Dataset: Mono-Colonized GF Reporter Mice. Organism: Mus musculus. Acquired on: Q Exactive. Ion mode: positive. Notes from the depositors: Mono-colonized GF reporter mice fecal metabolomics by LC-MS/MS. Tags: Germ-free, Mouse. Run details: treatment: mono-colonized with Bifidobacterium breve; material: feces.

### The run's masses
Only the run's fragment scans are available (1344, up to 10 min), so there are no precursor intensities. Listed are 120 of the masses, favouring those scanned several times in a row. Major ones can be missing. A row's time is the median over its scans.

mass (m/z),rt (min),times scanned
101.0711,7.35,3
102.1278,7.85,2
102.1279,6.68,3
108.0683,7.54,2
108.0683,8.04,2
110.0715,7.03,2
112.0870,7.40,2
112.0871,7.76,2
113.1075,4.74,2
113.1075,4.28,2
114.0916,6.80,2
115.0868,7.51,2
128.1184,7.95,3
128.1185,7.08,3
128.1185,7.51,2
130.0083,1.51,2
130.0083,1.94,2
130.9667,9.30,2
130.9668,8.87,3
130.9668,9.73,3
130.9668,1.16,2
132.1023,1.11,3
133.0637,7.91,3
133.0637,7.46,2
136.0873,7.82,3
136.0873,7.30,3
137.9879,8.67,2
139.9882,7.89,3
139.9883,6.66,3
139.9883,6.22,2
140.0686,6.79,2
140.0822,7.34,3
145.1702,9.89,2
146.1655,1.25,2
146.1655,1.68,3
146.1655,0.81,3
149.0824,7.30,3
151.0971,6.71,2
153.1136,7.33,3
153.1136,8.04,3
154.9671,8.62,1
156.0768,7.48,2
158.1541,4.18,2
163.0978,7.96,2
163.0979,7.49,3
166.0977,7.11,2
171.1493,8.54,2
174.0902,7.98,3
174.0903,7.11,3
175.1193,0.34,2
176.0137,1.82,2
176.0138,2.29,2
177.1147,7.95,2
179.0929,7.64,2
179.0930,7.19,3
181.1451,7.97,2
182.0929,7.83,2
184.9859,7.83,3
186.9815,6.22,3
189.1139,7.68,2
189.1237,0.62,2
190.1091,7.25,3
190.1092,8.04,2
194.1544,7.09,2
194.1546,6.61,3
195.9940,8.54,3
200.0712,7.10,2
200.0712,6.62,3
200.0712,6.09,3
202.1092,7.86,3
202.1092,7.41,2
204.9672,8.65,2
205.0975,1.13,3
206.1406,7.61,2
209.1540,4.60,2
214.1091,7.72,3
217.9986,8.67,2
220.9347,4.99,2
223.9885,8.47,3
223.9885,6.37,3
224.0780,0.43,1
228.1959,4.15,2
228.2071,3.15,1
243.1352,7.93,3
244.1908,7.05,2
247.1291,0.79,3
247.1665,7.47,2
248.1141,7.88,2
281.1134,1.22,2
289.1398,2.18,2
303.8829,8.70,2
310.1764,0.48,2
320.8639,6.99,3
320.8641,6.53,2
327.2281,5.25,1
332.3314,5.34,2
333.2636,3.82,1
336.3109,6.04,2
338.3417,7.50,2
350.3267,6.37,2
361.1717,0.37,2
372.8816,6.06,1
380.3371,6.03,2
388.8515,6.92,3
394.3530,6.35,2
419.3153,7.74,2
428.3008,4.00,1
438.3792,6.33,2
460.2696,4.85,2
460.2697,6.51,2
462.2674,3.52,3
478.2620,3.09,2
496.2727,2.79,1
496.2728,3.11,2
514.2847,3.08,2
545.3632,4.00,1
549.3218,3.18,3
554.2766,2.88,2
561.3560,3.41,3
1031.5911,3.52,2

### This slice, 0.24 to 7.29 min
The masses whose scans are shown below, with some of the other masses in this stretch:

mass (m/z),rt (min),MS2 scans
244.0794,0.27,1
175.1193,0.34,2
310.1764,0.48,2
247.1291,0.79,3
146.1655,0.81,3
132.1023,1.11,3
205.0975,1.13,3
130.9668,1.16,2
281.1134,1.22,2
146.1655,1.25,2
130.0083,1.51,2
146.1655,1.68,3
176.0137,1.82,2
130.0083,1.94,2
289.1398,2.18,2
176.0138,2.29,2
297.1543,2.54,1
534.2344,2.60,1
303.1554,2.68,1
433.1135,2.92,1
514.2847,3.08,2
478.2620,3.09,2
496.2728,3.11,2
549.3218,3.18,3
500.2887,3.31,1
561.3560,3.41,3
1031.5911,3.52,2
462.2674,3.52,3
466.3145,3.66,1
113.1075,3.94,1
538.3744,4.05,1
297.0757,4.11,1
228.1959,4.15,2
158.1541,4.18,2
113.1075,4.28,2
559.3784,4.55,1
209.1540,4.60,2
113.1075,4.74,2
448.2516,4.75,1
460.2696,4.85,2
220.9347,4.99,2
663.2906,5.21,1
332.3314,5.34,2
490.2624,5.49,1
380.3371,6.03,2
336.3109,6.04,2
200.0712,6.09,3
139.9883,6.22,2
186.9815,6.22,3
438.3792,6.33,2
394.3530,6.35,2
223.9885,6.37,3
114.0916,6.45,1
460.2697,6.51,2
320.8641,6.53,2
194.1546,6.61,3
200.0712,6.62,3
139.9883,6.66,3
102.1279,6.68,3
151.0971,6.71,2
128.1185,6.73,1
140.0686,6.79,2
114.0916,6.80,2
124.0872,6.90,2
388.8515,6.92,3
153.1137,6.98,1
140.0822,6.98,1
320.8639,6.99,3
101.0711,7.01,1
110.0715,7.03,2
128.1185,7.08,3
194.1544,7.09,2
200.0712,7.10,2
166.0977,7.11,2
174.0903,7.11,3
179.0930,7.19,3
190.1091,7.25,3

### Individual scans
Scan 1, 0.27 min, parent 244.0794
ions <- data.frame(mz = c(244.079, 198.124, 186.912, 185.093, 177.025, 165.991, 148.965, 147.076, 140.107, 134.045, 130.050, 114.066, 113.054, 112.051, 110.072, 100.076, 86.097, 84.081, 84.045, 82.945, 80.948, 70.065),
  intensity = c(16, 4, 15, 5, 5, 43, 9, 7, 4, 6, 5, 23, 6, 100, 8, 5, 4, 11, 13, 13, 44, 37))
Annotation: Ion formula probably C8H15NNaO6+. Another ion of the same compound would help confirm this.

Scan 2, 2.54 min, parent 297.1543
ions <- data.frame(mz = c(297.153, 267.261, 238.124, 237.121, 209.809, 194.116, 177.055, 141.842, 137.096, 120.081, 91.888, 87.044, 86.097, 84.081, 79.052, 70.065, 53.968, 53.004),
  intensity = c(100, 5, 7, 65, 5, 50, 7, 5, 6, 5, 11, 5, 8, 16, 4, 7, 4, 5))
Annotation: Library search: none. Formula: undetermined. Small ions: 120.081 C8H10N+, 87.044 C4H7O2+, 86.097 C5H12N+, 84.081 C5H10N+, 70.065 C4H8N+.

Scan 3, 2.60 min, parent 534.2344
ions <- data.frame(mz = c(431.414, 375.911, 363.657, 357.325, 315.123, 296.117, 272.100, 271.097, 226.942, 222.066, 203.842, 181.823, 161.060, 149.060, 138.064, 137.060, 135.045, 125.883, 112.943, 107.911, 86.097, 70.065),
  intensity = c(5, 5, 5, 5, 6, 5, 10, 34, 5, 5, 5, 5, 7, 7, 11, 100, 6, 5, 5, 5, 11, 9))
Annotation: Ion formula probably C27H36NO10+. This spectrum alone may not be enough to confirm it.
Peaks:
- 315.123: C18H19O5+
- 271.097: C16H15O4+
- 161.060: C10H9O2+
- 149.060: C9H9O2+
- 137.060: C8H9O2+
- 135.045: C8H7O2+

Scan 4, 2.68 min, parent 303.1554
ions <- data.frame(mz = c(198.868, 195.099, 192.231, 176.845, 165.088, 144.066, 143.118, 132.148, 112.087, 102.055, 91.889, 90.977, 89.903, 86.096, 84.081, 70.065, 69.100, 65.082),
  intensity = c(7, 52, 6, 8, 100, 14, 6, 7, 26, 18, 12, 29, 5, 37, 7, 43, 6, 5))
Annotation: Ion formula probably C13H23N2O6+. This scan alone may not settle the call.

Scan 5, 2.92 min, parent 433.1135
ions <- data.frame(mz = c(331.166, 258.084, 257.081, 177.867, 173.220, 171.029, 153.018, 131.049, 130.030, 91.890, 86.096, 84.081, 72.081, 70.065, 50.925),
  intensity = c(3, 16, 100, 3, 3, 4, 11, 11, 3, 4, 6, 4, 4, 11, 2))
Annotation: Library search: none. Formula: undetermined. Neutral losses: C6H8O6 to 257.081. Small ions: 86.096 C5H12N+, 70.065 C4H8N+.

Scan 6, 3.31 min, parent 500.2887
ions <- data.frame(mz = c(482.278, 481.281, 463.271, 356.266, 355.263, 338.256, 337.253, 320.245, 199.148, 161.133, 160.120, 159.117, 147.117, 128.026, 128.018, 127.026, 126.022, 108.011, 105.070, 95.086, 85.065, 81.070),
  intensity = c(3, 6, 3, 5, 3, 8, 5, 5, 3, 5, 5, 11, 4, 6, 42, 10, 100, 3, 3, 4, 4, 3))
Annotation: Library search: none. Formula: undetermined. Small ions: 161.133 C12H17+, 159.117 C12H15+.

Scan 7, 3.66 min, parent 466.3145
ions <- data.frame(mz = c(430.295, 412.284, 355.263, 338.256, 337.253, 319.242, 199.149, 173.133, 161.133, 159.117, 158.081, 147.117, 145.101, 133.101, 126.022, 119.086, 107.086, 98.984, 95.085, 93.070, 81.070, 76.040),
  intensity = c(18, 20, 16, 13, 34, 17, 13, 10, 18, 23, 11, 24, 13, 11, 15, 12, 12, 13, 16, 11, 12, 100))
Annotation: [M+H]+ of C26H43NO6. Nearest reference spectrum glycohyocholic acid, CC(CCC(=O)NCC(=O)O)C1CCC2C3C(O)C(O)C4CC(O)CCC4(C)C3CCC12C; the fit is partial, so an isomer is as likely. Compound class: Steroids and steroid derivatives.
Peaks:
- 430.295: C26H40NO4+
- 412.284: C26H38NO3+
- 337.253: C24H33O+
- 199.149: C15H19+
- 173.133: C13H17+
- 161.133: C12H17+
- 159.117: C12H15+
- 147.117: C11H15+
- 145.101: C11H13+
- 133.101: C10H13+
- 119.086: C9H11+
- 107.086: C8H11+
- 95.085: C7H11+
- 93.070: C7H9+
- 81.070: C6H9+
- 76.040: C2H6NO2+

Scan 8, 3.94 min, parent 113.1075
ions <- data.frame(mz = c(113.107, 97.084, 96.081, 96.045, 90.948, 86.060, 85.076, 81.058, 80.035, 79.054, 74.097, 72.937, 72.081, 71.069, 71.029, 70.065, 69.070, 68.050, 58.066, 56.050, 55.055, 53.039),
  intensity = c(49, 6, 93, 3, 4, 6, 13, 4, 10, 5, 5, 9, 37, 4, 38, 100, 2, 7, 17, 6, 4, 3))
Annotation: Ion formula C6H13N2+; adduct and structure open.
Peaks:
- 113.107: C6H13N2+ precursor
- 96.081: C6H10N+
- 85.076: C4H9N2+
- 74.097: C4H12N+
- 72.081: C4H10N+
- 70.065: C4H8N+
- 68.050: C4H6N+
- 58.066: C3H8N+
- 56.050: C3H6N+
- 55.055: C4H7+

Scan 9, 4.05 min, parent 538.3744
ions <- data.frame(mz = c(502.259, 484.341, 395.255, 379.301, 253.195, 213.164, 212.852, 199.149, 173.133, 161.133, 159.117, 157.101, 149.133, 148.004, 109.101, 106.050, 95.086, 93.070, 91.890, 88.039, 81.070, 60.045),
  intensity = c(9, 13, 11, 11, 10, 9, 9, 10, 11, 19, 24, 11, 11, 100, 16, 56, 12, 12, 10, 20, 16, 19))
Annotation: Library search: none. Formula: undetermined. Small ions: 173.133 C13H17+, 161.133 C12H17+, 159.117 C12H15+, 157.101 C12H13+, 149.133 C11H17+, 109.101 C8H13+, 106.050 C3H8NO3+, 95.086 C7H11+, 93.070 C7H9+, 88.039 C3H6NO2+, 81.070 C6H9+, 60.045 C2H6NO+.

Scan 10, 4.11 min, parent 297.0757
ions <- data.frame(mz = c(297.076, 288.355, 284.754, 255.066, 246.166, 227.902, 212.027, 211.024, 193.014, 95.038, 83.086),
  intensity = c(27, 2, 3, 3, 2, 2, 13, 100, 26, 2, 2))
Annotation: Ion formula probably C17H13O5+. Another ion of the same compound would help confirm this. Some main peaks are unassigned, so the spectrum may be mixed.

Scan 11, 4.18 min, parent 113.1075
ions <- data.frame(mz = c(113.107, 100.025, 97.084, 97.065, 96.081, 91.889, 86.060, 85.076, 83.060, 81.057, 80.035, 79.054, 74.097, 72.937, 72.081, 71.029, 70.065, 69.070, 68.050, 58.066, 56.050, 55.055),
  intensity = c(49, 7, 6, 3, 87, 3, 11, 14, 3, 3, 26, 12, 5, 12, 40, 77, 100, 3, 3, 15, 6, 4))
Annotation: Ion formula C6H13N2+; adduct and structure open.
Peaks:
- 113.107: C6H13N2+ precursor
- 96.081: C6H10N+
- 85.076: C4H9N2+
- 74.097: C4H12N+
- 72.081: C4H10N+
- 70.065: C4H8N+
- 58.066: C3H8N+
- 56.050: C3H6N+
- 55.055: C4H7+

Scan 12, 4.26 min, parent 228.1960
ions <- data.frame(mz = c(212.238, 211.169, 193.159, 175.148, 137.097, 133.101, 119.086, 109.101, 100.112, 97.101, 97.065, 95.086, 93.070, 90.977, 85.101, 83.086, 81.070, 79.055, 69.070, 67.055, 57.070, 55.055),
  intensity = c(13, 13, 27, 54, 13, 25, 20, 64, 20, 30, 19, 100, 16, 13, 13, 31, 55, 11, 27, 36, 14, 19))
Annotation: Ion formula C13H26NO2+; adduct and structure open. Likely class: Fatty Acyls.
Peaks:
- 211.169: C13H23O2+
- 193.159: C13H21O+
- 175.148: C13H19+
- 133.101: C10H13+
- 119.086: C9H11+
- 109.101: C8H13+
- 100.112: C6H14N+
- 97.101: C7H13+
- 97.065: C6H9O+
- 95.086: C7H11+
- 93.070: C7H9+
- 85.101: C6H13+
- 83.086: C6H11+
- 81.070: C6H9+
- 79.055: C6H7+
- 69.070: C5H9+
- 67.055: C5H7+
- 57.070: C4H9+
- 55.055: C4H7+

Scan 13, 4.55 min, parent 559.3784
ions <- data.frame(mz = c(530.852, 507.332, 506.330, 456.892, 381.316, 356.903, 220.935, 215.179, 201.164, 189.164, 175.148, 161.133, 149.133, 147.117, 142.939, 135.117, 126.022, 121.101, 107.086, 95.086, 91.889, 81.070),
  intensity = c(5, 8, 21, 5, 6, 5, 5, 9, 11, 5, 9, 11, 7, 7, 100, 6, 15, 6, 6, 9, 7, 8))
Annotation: Likely formula C29H51NO6S ([M+NH4]+, ion C29H55N2O6S+). Some main peaks are unassigned, so the spectrum may be mixed.

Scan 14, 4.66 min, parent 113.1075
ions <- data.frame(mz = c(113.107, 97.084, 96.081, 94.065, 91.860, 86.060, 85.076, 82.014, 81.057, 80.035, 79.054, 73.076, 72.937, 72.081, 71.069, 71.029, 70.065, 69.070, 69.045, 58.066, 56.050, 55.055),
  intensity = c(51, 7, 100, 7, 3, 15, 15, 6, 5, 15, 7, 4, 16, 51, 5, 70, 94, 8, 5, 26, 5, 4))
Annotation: Ion formula C6H13N2+; adduct and structure open.
Peaks:
- 113.107: C6H13N2+ precursor
- 96.081: C6H10N+
- 85.076: C4H9N2+
- 73.076: C3H9N2+
- 72.081: C4H10N+
- 70.065: C4H8N+
- 69.070: C5H9+
- 69.045: C3H5N2+
- 58.066: C3H8N+
- 56.050: C3H6N+

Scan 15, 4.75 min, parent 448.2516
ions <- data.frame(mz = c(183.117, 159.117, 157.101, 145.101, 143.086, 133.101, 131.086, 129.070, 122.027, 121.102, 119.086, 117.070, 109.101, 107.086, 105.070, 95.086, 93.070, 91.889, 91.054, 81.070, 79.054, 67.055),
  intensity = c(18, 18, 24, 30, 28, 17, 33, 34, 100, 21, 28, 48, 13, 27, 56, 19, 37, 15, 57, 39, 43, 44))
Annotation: Ion formula probably C25H38NO4S+.
Peaks:
- 183.117: C14H15+
- 159.117: C12H15+
- 157.101: C12H13+
- 145.101: C11H13+
- 143.086: C11H11+
- 133.101: C10H13+
- 131.086: C10H11+
- 129.070: C10H9+
- 122.027: C3H8NO2S+
- 121.102: C9H13+
- 119.086: C9H11+
- 117.070: C9H9+
- 109.101: C8H13+
- 107.086: C8H11+
- 105.070: C8H9+
- 95.086: C7H11+
- 93.070: C7H9+
- 91.054: C7H7+
- 81.070: C6H9+
- 79.054: C6H7+
- 67.055: C5H7+

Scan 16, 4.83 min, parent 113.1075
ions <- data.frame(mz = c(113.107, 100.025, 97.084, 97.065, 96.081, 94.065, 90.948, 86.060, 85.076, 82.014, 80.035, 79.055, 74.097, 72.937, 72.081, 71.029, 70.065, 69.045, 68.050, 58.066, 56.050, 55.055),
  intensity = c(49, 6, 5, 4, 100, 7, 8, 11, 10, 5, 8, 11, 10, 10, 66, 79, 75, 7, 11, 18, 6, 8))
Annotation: Ion formula C6H13N2+; adduct and structure open.
Peaks:
- 113.107: C6H13N2+ precursor
- 96.081: C6H10N+
- 85.076: C4H9N2+
- 74.097: C4H12N+
- 72.081: C4H10N+
- 70.065: C4H8N+
- 69.045: C3H5N2+
- 68.050: C4H6N+
- 58.066: C3H8N+
- 56.050: C3H6N+
- 55.055: C4H7+

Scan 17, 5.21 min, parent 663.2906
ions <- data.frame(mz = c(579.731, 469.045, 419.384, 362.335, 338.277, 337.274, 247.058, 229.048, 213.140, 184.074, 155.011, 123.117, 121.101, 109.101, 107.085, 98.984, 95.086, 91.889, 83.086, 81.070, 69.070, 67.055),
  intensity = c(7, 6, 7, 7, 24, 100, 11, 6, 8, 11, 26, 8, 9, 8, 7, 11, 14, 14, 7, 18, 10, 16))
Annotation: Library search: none. Formula: undetermined. Small ions: 123.117 C9H15+, 121.101 C9H13+, 109.101 C8H13+, 107.085 C8H11+, 95.086 C7H11+, 83.086 C6H11+, 81.070 C6H9+, 69.070 C5H9+, 67.055 C5H7+.

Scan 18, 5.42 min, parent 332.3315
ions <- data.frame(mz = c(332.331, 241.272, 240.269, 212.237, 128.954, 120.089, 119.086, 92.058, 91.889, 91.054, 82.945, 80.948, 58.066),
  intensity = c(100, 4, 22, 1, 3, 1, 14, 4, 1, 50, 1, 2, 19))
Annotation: Benzyl-dimethyl-tetradecylammonium, CCCCCCCCCCCCCC[N+](C)(C)Cc1ccccc1 or a close isomer (C23H42N, [M]+). Likely class: Benzene and substituted derivatives.
Peaks:
- 332.331: C23H42N+ precursor
- 240.269: C16H34N+
- 119.086: C9H11+
- 91.054: C7H7+
- 58.066: C3H8N+

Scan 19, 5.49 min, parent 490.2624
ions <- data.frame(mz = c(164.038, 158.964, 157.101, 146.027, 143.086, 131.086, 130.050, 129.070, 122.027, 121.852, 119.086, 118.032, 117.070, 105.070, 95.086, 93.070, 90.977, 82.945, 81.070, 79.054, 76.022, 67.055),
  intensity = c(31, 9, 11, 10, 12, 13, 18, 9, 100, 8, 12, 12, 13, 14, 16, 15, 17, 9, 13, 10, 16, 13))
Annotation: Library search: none. Formula candidates: C27H40NO5S+, score 0.83. If C27H40NO5S+: fragments: 164.038 C5H10NO3S+, 157.101 C12H13+, 146.027 C5H8NO2S+, 143.086 C11H11+, 131.086 C10H11+, 130.050 C5H8NO3+, 129.070 C10H9+, 122.027 C3H8NO2S+, 119.086 C9H11+, 118.032 C4H8NOS+, 117.070 C9H9+, 105.070 C8H9+, 95.086 C7H11+, 93.070 C7H9+, 81.070 C6H9+, 79.054 C6H7+, 76.022 C2H6NS+, 67.055 C5H7+.

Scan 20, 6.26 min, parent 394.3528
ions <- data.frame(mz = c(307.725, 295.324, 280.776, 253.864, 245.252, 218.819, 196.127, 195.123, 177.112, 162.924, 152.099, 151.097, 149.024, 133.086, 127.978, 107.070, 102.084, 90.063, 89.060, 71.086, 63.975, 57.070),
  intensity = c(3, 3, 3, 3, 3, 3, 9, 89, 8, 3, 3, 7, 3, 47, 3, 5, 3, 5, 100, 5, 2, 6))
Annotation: Likely formula C21H44O5 ([M+NH4]+, ion C21H48NO5+). Likely class: Organooxygen compounds.
Peaks:
- 195.123: C8H19O5+
- 151.097: C6H15O4+
- 107.070: C4H11O3+
- 71.086: C5H11+
- 57.070: C4H9+
Possible structures for C21H44O5 [M+NH4]+ (probability):
- 2-[2-[2-(2-tridecoxyethoxy)ethoxy]ethoxy]ethanol, CCCCCCCCCCCCCOCCOCCOCCOCCO 13%
- 2-[2-[2-(2-tridecan-7-yloxyethoxy)ethoxy]ethoxy]ethanol, CCCCCCC(CCCCCC)OCCOCCOCCOCCO 6%
- CCCCCCCCCCCC(C)OCCOCCOCCOCCO (in silico) 4%
- something else 77%

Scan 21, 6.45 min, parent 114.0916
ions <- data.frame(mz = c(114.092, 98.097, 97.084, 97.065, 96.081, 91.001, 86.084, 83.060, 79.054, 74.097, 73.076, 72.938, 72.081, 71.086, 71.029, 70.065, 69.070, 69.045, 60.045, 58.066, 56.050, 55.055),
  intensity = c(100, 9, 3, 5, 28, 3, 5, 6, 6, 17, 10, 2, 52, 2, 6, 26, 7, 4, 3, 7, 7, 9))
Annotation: Ion formula C6H12NO+; adduct and structure open.
Peaks:
- 114.092: C6H12NO+ precursor
- 97.065: C6H9O+
- 96.081: C6H10N+
- 79.054: C6H7+
- 72.081: C4H10N+
- 71.086: C5H11+
- 70.065: C4H8N+
- 69.070: C5H9+
- 60.045: C2H6NO+
- 58.066: C3H8N+
- 56.050: C3H6N+
- 55.055: C4H7+

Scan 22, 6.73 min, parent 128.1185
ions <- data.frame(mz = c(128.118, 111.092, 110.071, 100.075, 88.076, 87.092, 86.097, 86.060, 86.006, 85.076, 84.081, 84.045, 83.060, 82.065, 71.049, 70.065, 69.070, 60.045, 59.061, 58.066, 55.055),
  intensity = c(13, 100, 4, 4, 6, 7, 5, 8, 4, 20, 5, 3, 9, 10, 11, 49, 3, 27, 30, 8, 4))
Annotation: Ion formula C6H14N3+; adduct and structure open.
Peaks:
- 128.118: C6H14N3+ precursor
- 111.092: C6H11N2+
- 87.092: C4H11N2+
- 86.097: C5H12N+
- 85.076: C4H9N2+
- 84.081: C5H10N+
- 83.060: C4H7N2+
- 82.065: C5H8N+
- 70.065: C4H8N+
- 59.061: C2H7N2+
- 58.066: C3H8N+
Possible structures for C6H13N3 [M+H]+ (probability):
- 2-(2-methyl-4,5-dihydroimidazol-1-yl)ethanamine, CC1=NCCN1CCN 10%
- something else 90%

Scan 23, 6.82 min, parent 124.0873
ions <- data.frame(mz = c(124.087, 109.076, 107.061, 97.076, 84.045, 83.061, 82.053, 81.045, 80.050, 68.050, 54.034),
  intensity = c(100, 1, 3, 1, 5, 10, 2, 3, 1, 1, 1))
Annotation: Ion formula C6H10N3+; adduct and structure open.
Peaks:
- 124.087: C6H10N3+ precursor
- 107.061: C6H7N2+
- 97.076: C5H9N2+
- 83.061: C4H7N2+
- 81.045: C4H5N2+
- 80.050: C5H6N+
- 68.050: C4H6N+
- 54.034: C3H4N+

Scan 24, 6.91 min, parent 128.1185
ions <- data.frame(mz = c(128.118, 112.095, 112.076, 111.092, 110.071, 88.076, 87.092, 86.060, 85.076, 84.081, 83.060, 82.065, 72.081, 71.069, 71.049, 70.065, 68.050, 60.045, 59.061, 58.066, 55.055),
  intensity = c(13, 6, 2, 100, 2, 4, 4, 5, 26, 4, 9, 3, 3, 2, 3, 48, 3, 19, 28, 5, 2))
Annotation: Ion formula C6H14N3+; adduct and structure open.
Peaks:
- 128.118: C6H14N3+ precursor
- 111.092: C6H11N2+
- 87.092: C4H11N2+
- 85.076: C4H9N2+
- 84.081: C5H10N+
- 83.060: C4H7N2+
- 70.065: C4H8N+
- 59.061: C2H7N2+
- 58.066: C3H8N+
Possible structures for C6H13N3 [M+H]+ (probability):
- 2-(2-methyl-4,5-dihydroimidazol-1-yl)ethanamine, CC1=NCCN1CCN 10%
- something else 90%

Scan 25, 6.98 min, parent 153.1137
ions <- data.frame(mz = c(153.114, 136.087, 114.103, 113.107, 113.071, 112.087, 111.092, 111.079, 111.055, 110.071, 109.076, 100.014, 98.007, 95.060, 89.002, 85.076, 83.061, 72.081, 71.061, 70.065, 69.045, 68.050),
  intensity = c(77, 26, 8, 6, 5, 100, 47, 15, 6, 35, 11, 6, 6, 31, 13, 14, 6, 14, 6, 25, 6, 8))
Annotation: Ion formula C7H13N4+; adduct and structure open.
Peaks:
- 153.114: C7H13N4+ precursor
- 136.087: C7H10N3+
- 114.103: C5H12N3+
- 113.107: C6H13N2+
- 112.087: C5H10N3+
- 111.092: C6H11N2+
- 110.071: C5H8N3+
- 109.076: C6H9N2+
- 95.060: C5H7N2+
- 85.076: C4H9N2+
- 83.061: C4H7N2+
- 72.081: C4H10N+
- 71.061: C3H7N2+
- 70.065: C4H8N+
- 69.045: C3H5N2+
- 68.050: C4H6N+

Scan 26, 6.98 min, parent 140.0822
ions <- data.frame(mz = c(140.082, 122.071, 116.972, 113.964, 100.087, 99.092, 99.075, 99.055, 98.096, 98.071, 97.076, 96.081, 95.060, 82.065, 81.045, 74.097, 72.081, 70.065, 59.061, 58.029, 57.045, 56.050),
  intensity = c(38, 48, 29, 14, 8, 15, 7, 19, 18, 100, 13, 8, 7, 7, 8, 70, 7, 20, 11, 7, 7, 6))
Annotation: Likely formula C6H9N3O ([M+H]+, ion C6H10N3O+).
Peaks:
- 140.082: C6H10N3O+ precursor
- 122.071: C6H8N3+
- 99.055: C4H7N2O+
- 98.071: C4H8N3+
- 97.076: C5H9N2+
- 95.060: C5H7N2+
- 82.065: C5H8N+
- 81.045: C4H5N2+
- 72.081: C4H10N+
- 70.065: C4H8N+
- 59.061: C2H7N2+
- 58.029: C2H4NO+
- 57.045: C2H5N2+
- 56.050: C3H6N+

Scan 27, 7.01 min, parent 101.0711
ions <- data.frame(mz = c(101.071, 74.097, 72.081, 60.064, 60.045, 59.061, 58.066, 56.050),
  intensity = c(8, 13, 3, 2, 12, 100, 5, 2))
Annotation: Likely formula C4H8N2O ([M+H]+, ion C4H9N2O+). Likely class: Carboxylic acids and derivatives.
Peaks:
- 101.071: C4H9N2O+ precursor
- 60.045: C2H6NO+
- 59.061: C2H7N2+
- 58.066: C3H8N+
Possible structures for C4H8N2O [M+H]+ (probability):
- CC(=O)N(C)C=N (in silico) 20%
- something else 80%

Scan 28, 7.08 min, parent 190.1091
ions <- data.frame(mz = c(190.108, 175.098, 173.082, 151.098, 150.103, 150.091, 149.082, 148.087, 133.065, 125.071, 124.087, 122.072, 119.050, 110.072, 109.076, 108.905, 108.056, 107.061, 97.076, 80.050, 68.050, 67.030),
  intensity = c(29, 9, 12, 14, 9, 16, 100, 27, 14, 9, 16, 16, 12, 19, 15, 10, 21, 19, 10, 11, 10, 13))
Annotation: Ion formula C9H12N5+; adduct and structure open.
Peaks:
- 190.108: C9H12N5+ precursor
- 173.082: C9H9N4+
- 151.098: C7H11N4+
- 150.103: C8H12N3+
- 150.091: C7H10N4+•
- 149.082: C7H9N4+
- 148.087: C8H10N3+
- 124.087: C6H10N3+
- 122.072: C6H8N3+
- 110.072: C5H8N3+
- 109.076: C6H9N2+
- 108.056: C5H6N3+
- 107.061: C6H7N2+
- 97.076: C5H9N2+
- 80.050: C5H6N+
- 68.050: C4H6N+
- 67.030: C3H3N2+

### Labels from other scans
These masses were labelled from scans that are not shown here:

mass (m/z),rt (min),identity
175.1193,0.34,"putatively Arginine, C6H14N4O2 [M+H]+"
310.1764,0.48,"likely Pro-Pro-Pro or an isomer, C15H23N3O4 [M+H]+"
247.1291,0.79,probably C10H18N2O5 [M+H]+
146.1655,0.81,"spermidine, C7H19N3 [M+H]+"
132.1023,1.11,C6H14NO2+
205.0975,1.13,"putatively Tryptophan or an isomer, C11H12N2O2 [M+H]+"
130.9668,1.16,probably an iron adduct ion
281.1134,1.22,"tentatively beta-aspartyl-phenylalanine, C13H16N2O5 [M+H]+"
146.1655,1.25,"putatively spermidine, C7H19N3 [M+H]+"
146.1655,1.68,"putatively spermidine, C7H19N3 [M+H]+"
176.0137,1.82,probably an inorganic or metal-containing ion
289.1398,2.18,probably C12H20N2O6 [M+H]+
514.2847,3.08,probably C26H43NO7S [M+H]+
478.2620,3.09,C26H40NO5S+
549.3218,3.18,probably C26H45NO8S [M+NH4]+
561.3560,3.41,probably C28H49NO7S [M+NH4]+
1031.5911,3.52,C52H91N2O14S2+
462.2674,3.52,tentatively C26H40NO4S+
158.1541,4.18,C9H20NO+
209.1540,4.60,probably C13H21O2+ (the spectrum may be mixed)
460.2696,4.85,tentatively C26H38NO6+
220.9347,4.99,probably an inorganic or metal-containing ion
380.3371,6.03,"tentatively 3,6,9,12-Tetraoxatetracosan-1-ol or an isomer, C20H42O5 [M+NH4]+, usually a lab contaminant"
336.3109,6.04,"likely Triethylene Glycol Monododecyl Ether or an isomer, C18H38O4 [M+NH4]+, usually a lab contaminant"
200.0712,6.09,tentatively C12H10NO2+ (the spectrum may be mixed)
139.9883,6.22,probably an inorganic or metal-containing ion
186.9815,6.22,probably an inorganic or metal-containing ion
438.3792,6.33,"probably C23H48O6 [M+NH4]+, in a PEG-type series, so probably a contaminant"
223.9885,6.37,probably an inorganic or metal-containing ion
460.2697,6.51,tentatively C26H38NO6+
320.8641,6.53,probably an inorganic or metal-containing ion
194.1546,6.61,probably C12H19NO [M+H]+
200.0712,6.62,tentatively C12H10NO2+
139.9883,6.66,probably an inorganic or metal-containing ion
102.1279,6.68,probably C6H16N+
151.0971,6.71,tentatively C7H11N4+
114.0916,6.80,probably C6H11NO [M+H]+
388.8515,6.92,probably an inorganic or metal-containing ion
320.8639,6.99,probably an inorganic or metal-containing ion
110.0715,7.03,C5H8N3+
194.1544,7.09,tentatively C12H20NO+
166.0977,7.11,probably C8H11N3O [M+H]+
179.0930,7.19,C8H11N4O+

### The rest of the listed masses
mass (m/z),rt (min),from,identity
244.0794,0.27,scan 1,tentatively C8H15NNaO6+
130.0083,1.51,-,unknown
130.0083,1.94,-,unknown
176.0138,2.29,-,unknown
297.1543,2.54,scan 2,unknown
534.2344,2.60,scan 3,tentatively C27H36NO10+
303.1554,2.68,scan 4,tentatively C13H23N2O6+
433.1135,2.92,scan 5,unknown
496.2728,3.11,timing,probably [M+H-2H2O]+ of the molecule that gives 549.3218 (C26H45NO8S)
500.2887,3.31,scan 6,unknown
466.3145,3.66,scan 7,"tentatively glycohyocholic acid or an isomer, C26H43NO6 [M+H]+"
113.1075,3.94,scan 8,C6H13N2+
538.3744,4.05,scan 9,unknown
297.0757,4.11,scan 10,tentatively C17H13O5+ (the spectrum may be mixed)
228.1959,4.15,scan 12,C13H26NO2+
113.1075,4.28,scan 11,C6H13N2+
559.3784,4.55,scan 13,probably C29H51NO6S [M+NH4]+ (the spectrum may be mixed)
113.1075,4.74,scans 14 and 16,C6H13N2+
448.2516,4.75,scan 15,tentatively C25H38NO4S+
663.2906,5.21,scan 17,unknown
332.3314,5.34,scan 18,"Benzyl-dimethyl-tetradecylammonium or an isomer, C23H42N [M]+, usually a lab contaminant"
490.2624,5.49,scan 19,unknown
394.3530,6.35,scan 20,"probably C21H44O5 [M+NH4]+, in a PEG-type series, so probably a contaminant"
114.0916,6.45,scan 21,C6H12NO+
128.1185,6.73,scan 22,C6H14N3+
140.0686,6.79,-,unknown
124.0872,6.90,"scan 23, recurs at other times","C6H10N3+ (perhaps background, or a peak's tail)"
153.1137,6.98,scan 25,C7H13N4+
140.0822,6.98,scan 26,probably C6H9N3O [M+H]+
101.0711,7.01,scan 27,probably C4H8N2O [M+H]+
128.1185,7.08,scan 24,C6H14N3+
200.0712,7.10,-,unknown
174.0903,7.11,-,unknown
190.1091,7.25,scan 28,C9H12N5+

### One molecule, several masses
- At 3.18 min, 2 masses probably come from one molecule, C26H45NO8S: 549.3218 [M+NH4]+ and 496.2728 [M+H-2H2O]+.